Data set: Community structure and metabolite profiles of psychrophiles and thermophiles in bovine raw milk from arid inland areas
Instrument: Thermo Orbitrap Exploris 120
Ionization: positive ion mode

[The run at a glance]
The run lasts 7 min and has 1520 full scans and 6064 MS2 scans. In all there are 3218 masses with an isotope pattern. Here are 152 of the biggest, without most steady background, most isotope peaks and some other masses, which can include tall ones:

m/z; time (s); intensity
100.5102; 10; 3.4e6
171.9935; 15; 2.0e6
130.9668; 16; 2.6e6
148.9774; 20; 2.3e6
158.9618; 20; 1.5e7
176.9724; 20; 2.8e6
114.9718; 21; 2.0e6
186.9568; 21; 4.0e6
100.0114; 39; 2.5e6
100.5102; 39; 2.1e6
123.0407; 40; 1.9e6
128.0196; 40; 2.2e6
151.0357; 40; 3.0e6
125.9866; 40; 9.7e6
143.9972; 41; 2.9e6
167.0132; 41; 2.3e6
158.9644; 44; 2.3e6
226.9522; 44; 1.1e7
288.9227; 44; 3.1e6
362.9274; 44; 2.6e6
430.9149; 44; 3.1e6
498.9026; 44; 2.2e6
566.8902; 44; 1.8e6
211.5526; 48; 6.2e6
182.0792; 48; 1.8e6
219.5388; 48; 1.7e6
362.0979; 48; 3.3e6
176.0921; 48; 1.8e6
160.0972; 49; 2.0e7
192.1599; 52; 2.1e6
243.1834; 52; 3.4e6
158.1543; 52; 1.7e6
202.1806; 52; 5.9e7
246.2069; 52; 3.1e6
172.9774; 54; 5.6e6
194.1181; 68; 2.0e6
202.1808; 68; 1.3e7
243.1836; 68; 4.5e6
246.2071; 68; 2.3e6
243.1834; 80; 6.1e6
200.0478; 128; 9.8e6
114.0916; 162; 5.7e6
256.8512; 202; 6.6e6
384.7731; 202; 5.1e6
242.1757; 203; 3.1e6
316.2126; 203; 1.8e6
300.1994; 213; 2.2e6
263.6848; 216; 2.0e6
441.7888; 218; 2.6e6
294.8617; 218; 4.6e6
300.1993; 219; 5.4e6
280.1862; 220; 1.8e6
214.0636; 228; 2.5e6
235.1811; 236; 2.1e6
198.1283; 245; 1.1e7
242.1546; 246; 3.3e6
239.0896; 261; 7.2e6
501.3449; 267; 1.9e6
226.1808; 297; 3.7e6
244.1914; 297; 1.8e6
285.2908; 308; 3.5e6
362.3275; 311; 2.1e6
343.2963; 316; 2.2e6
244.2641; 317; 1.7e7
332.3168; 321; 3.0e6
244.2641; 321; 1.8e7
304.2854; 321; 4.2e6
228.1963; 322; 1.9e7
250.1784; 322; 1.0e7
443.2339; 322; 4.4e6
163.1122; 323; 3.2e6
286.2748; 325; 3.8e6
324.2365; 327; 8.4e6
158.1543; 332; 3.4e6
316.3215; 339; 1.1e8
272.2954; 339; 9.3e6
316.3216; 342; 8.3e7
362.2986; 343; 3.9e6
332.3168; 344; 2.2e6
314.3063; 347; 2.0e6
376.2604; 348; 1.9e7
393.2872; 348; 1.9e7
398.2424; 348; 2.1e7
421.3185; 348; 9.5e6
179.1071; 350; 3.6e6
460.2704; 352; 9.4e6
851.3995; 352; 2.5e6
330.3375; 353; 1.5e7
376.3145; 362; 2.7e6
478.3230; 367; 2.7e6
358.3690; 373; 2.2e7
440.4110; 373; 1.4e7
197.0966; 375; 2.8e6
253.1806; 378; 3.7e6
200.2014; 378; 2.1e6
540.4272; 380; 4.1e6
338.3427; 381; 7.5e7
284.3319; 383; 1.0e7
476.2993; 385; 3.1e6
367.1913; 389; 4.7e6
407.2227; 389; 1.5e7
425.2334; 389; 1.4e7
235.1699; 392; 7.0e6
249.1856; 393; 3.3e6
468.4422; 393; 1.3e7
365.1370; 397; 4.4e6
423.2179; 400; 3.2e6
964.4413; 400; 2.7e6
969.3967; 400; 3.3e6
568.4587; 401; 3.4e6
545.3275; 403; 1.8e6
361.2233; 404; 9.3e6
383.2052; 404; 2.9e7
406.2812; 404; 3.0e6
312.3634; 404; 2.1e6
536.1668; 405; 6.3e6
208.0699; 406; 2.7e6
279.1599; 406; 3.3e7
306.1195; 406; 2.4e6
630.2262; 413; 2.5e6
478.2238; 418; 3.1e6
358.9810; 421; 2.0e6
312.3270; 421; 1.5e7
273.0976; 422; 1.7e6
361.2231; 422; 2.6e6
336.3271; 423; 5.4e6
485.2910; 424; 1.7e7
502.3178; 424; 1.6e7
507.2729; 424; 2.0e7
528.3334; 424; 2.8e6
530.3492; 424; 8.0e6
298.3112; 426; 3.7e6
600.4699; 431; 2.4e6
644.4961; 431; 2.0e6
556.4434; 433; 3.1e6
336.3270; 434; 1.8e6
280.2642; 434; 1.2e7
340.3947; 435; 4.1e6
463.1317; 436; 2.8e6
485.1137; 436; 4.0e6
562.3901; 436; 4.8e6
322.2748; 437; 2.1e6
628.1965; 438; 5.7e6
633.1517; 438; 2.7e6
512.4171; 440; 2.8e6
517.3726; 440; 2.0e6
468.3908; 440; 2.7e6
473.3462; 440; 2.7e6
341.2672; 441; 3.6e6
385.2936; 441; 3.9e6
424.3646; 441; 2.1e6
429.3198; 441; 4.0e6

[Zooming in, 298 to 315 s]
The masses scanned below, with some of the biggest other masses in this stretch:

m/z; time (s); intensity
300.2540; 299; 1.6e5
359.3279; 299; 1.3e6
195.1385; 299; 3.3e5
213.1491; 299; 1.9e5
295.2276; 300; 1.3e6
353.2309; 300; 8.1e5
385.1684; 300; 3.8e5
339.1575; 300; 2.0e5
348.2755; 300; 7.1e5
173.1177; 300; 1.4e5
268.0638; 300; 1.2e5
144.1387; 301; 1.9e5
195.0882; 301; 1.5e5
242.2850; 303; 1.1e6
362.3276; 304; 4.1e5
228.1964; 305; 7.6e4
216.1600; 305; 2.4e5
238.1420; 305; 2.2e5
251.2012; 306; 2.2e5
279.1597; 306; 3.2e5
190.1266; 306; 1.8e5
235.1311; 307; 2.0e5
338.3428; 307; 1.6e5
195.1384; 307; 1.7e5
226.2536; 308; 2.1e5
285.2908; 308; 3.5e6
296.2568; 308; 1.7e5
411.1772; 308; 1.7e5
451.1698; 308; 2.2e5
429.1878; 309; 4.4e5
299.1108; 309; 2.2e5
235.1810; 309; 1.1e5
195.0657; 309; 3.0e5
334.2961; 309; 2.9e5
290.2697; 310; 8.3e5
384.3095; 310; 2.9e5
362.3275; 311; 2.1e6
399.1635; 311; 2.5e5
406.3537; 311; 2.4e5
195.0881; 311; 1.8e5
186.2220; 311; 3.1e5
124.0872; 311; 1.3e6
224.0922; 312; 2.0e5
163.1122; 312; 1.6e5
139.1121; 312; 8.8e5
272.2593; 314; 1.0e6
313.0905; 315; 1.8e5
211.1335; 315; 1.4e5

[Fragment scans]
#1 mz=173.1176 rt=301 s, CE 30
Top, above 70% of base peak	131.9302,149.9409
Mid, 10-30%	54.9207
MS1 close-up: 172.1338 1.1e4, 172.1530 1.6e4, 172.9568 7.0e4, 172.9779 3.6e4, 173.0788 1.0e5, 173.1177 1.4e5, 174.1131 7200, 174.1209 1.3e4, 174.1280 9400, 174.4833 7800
Tentative composition C9H17O3+. Much of the strong signal is not assigned to this ion. The spectrum may be mixed.

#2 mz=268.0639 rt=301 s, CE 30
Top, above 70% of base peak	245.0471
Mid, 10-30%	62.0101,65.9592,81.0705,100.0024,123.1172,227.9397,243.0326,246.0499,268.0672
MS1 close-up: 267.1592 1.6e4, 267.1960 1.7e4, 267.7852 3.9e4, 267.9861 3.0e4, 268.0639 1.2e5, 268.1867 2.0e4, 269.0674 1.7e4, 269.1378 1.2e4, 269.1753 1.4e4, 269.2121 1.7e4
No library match. No confident formula. Fragments with one fitting formula: 81.0705 C6H9+.

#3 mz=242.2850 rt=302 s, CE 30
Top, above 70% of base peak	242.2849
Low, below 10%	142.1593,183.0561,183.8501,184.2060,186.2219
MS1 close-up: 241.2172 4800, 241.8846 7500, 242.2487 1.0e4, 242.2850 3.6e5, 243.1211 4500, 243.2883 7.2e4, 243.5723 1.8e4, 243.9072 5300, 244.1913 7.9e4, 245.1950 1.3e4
Assigned product ions: 186.2219 C12H28N+, 184.2060 C12H26N+, 142.1593 C9H20N+. Ion formula C16H36N+; adduct and structure open. Estimated probability 1.00.

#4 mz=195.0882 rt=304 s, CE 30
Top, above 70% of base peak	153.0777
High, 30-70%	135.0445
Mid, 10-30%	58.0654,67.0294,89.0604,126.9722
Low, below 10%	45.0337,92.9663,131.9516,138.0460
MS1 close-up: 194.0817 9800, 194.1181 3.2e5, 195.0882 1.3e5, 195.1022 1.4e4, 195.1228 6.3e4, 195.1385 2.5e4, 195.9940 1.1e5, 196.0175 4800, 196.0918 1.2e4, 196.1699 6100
Assigned ions: 153.0777 C6H9N4O+, 67.0294 C3H3N2+, 58.0654 C3H8N+, 45.0337 C2H5O+. Ion formula C8H11N4O2+; adduct and structure open. Estimated probability 0.93.

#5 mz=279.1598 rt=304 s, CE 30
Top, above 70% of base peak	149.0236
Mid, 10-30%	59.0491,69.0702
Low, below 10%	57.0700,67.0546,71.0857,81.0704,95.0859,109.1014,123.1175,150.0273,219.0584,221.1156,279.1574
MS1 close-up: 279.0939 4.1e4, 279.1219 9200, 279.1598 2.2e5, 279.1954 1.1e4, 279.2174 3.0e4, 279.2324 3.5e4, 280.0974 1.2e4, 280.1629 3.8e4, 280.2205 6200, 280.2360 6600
Fragment formulas: 149.0236 C8H5O3+, 95.0859 C7H11+, 69.0702 C5H9+, 57.0700 C4H9+. Level 3: C16H22O4 | [M+H]+ | Dibutyl phthalate or isomer | CCCCOC(=O)c1ccccc1C(=O)OCCCC The isomer Diisobutyl phthalate (CC(C)COC(=O)c1ccccc1C(=O)OCC(C)C) fits about as well.

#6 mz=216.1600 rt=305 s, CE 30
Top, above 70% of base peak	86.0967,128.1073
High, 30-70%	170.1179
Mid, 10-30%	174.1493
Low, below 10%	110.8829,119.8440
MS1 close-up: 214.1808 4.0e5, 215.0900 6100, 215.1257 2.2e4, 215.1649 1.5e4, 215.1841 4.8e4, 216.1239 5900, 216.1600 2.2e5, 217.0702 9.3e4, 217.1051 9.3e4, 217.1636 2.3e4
Assigned ions: 170.1179 C9H16NO2+, 128.1073 C7H14NO+, 86.0967 C5H12N+. Ethyl 3-(N-butylacetamido)propionate, CCCCN(CCC(=O)OCC)C(C)=O; C11H21NO3, [M+H]+. No standard was run. Estimated probability 0.96.
Structure candidates for C11H21NO3 [M+H]+, most likely first: Ethyl 3-(N-butylacetamido)propionate, CCCCN(CCC(=O)OCC)C(C)=O (0.96); something else (0.04)

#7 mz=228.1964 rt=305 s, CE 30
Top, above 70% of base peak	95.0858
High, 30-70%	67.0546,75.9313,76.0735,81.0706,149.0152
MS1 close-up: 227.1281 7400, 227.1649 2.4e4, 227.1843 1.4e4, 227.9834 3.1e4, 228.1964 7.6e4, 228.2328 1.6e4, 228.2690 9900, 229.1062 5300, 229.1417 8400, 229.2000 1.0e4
Assigned ions: 95.0858 C7H11+, 67.0546 C5H7+. Ion formula C13H26NO2+; adduct and structure open. Estimated probability 1.00.

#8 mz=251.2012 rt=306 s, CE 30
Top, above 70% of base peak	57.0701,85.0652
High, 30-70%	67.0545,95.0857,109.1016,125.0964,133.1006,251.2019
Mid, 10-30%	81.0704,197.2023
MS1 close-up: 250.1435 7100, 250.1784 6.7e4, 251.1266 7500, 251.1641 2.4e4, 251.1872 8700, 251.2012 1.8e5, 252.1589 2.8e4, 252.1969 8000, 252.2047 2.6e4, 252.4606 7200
Ion formula C16H27O2+; adduct and structure open. Estimated probability 1.00.

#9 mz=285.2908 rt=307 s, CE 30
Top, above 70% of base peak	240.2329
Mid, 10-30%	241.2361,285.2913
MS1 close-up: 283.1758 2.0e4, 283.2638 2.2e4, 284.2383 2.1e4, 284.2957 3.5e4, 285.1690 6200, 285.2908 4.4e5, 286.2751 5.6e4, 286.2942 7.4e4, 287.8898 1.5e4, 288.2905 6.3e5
Ion formula C17H37N2O+; adduct and structure open. Estimated probability 0.99.
Structure candidates for C17H36N2O [M+H]+, most likely first: N-[3-(Dimethylamino)propyl]dodecanamide, CCCCCCCCCCCC(=O)NCCCN(C)C (0.42); N-[3-(ethylamino)propyl]dodecanamide, CCCCCCCCCCCC(=O)NCCCNCC (0.06); N-[2-(dimethylamino)ethyl]tridecanamide, CCCCCCCCCCCCC(=O)NCCN(C)C (0.05); something else (0.47)

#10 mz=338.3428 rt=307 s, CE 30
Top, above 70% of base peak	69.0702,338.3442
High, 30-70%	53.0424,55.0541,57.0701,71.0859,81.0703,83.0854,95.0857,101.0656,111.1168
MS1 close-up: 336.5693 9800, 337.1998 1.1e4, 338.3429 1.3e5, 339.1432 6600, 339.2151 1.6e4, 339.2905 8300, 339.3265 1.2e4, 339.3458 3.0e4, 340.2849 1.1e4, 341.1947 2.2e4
Peaks explained: 111.1168 C8H15+, 83.0854 C6H11+, 81.0703 C6H9+, 71.0859 C5H11+, 69.0702 C5H9+, 57.0701 C4H9+. Ion formula C22H44NO+; adduct and structure open. Estimated probability 1.00.

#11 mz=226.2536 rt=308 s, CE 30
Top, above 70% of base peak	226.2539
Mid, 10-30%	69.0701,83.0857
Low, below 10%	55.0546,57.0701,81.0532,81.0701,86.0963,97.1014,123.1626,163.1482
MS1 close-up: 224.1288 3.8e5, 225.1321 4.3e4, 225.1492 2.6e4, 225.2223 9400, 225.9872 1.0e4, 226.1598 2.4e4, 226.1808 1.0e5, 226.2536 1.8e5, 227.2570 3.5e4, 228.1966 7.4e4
Assigned ions: 83.0857 C6H11+, 69.0701 C5H9+. Ion C15H32N+, likely [M+H]+ of C15H31N; structure open. Estimated probability 0.91.
Structure candidates for C15H31N [M+H]+, most likely first: 2-methyl-6-nonylpiperidine, CCCCCCCCCC1CCCC(C)N1 (0.27); Pyrrolidine, 2-butyl-5-heptyl-, (2R,5R)-rel-, CCCCCCCC1CCC(CCCC)N1 (0.09); 2,6-dipentylpiperidine, CCCCCC1CCCC(CCCCC)N1 (0.04); 2-hexyl-5-pentylpyrrolidine, CCCCCCC1CCC(CCCCC)N1 (0.04); something else (0.56)

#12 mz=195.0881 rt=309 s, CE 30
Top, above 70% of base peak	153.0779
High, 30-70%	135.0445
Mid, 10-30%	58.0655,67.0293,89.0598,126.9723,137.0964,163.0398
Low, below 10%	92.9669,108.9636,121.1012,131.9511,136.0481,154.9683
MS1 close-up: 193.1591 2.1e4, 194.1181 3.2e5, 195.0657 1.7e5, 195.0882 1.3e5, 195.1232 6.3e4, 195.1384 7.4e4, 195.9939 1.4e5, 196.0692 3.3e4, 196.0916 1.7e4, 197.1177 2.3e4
Assigned ions: 153.0779 C6H9N4O+, 67.0293 C3H3N2+, 58.0655 C3H8N+. Ion formula C8H11N4O2+; adduct and structure open. Estimated probability 0.93.

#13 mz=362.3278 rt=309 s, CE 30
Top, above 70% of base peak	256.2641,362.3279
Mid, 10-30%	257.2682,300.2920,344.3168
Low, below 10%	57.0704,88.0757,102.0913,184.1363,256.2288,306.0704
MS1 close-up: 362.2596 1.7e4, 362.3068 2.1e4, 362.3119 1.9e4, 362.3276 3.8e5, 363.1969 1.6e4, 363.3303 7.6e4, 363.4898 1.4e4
Peaks explained: 344.3168 C20H42NO3+, 256.2641 C16H34NO+, 102.0913 C5H12NO+, 88.0757 C4H10NO+. Ion C20H44NO4+, likely [M+H]+ of C20H43NO4; structure open. Estimated probability 0.98.
Structure candidates for C20H43NO4 [M+H]+, most likely first: CCCCCCCCCCCCN(CCO)CCOCCOCCO (in silico) (0.15); CCCCCCCCCCCCN(CCOCCO)CCOCCO (0.06); something else (0.79)

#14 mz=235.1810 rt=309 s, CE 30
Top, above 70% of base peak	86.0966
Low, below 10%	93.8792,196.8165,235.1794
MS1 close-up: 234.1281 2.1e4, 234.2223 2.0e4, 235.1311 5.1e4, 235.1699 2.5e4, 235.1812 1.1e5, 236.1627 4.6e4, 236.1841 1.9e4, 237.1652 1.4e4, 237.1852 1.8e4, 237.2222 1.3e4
Ion C14H23N2O+, likely [M+H]+ of C14H22N2O; structure open. Estimated probability 0.91.

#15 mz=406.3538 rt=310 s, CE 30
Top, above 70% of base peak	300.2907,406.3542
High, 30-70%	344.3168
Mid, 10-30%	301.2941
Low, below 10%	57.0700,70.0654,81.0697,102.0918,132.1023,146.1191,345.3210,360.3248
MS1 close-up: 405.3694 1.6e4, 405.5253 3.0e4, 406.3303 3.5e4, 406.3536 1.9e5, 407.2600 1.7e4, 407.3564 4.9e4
Assigned product ions: 344.3168 C20H42NO3+, 300.2907 C18H38NO2+. Ion formula C22H48NO5+; adduct and structure open. Estimated probability 0.99.

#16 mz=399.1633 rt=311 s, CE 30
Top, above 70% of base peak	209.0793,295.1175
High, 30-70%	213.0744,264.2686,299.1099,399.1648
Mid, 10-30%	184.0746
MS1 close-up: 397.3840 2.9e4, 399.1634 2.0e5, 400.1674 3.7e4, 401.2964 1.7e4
Fragments: 295.1175 C15H19O6+, 209.0793 C9H14NaO4+. Ion C17H28NaO9+, likely [M+Na]+ of C17H28O9; structure open. Estimated probability 0.97.
Structure candidates for C17H28O9 [M+Na]+, most likely first: COC(=O)CC(C)OC(=O)CC(C)OC(=O)CC(C)OC(=O)CC(C)O (in silico) (0.20); something else (0.80)

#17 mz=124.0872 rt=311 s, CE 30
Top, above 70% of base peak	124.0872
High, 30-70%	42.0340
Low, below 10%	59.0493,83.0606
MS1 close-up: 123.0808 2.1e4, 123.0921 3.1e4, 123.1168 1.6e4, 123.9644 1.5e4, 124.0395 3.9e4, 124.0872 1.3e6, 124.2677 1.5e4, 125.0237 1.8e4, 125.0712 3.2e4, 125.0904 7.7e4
Fragments: 83.0606 C4H7N2+, 42.0340 C2H4N+. Ion C6H10N3+, likely [M+H]+ of C6H9N3; structure open. Estimated probability 0.92.
Structure candidates for C6H9N3 [M+H]+, most likely first: 2,4,6-trimethyl-1,3,5-triazine, Cc1nc(C)nc(C)n1 (0.43); 3,3'-Iminobispropanenitrile, N#CCCNCCC#N (0.10); 2,5-dimethylpyrimidin-4-amine, Cc1ncc(C)c(N)n1 (0.03); something else (0.44)

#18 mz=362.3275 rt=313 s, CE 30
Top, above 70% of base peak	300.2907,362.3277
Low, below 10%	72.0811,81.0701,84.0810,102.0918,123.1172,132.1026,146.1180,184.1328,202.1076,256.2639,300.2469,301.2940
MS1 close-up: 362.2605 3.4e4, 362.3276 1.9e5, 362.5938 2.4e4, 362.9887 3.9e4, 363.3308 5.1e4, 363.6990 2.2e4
Assigned product ions: 300.2907 C18H38NO2+, 256.2639 C16H34NO+, 123.1172 C9H15+, 102.0918 C5H12NO+, 81.0701 C6H9+, 72.0811 C4H10N+. Ion formula C20H44NO4+; adduct and structure open. Estimated probability 0.98.
Structure candidates for C20H43NO4 [M+H]+, most likely first: CCCCCCCCCCCCN(CCOCCO)CCOCCO (0.13); something else (0.87)

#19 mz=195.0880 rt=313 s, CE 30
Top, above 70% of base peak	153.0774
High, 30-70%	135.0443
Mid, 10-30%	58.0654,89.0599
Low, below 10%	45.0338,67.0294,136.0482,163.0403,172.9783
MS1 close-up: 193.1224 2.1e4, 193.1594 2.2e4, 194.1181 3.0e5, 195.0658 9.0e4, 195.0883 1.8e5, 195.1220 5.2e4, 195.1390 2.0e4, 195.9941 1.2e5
Assigned ions: 153.0774 C6H9N4O+, 58.0654 C3H8N+. Ion formula C8H11N4O2+; adduct and structure open. Estimated probability 0.93.

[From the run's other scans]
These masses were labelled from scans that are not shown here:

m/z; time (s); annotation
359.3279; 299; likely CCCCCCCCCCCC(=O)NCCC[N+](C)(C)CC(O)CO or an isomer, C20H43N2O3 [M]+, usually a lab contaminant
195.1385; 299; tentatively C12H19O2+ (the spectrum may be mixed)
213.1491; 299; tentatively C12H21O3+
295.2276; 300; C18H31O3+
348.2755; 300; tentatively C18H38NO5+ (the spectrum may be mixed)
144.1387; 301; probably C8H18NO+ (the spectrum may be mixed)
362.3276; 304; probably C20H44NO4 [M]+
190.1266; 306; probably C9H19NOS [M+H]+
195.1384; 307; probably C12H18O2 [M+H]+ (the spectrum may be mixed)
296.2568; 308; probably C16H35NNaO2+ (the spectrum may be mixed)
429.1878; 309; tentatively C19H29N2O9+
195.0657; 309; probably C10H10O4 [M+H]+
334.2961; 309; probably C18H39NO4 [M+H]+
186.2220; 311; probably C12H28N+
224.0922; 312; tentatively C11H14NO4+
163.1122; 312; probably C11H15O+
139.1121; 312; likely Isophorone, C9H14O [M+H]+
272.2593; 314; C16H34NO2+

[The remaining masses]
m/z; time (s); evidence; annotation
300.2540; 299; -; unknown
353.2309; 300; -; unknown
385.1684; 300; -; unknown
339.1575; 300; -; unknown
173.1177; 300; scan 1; tentatively C9H17O3+ (the spectrum may be mixed)
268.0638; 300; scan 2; unknown
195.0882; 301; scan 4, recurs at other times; C8H11N4O2+ (perhaps background, or a peak's tail)
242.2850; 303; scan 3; C16H36N+
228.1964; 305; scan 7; C13H26NO2+
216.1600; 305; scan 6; Ethyl 3-(N-butylacetamido)propionate, C11H21NO3 [M+H]+
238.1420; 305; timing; probably [M+Na]+ of the molecule that gives 216.1600 (Ethyl 3-(N-butylacetamido)propionate)
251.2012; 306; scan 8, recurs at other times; C16H27O2+ (perhaps background, or a peak's tail)
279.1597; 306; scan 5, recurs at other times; tentatively Dibutyl phthalate or an isomer, C16H22O4 [M+H]+, usually a lab contaminant (perhaps background, or a peak's tail)
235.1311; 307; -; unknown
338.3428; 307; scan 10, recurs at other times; C22H44NO+ (perhaps background, or a peak's tail)
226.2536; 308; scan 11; probably C15H31N [M+H]+
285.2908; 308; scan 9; C17H37N2O+
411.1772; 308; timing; probably [M+H-H2O]+ of the molecule that gives 429.1878 (tentatively C19H28N2O9)
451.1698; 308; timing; probably [M+Na]+ of the molecule that gives 429.1878 (tentatively C19H28N2O9)
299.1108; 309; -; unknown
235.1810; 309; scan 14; probably C14H22N2O [M+H]+
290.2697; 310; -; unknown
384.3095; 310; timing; probably [M+Na]+ of the molecule that gives 362.3275 (C20H43NO4)
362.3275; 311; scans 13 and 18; probably C20H43NO4 [M+H]+
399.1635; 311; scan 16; probably C17H28O9 [M+Na]+
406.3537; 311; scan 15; C22H48NO5+
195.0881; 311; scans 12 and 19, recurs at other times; C8H11N4O2+ (perhaps background, or a peak's tail)
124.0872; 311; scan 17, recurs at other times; probably C6H9N3 [M+H]+ (perhaps background, or a peak's tail)
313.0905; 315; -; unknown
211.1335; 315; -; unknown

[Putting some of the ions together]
- At 305 s, 2 masses probably come from one molecule, Ethyl 3-(N-butylacetamido)propionate (C11H21NO3): 216.1600 [M+H]+ and 238.1420 [M+Na]+.
- At 309 s, 3 masses probably come from one molecule, C19H28N2O9: 429.1878 [M+H]+, 451.1698 [M+Na]+ and 411.1772 [M+H-H2O]+.
- At 311 s, 2 masses probably come from one molecule, C20H43NO4: 362.3275 [M+H]+ and 384.3095 [M+Na]+.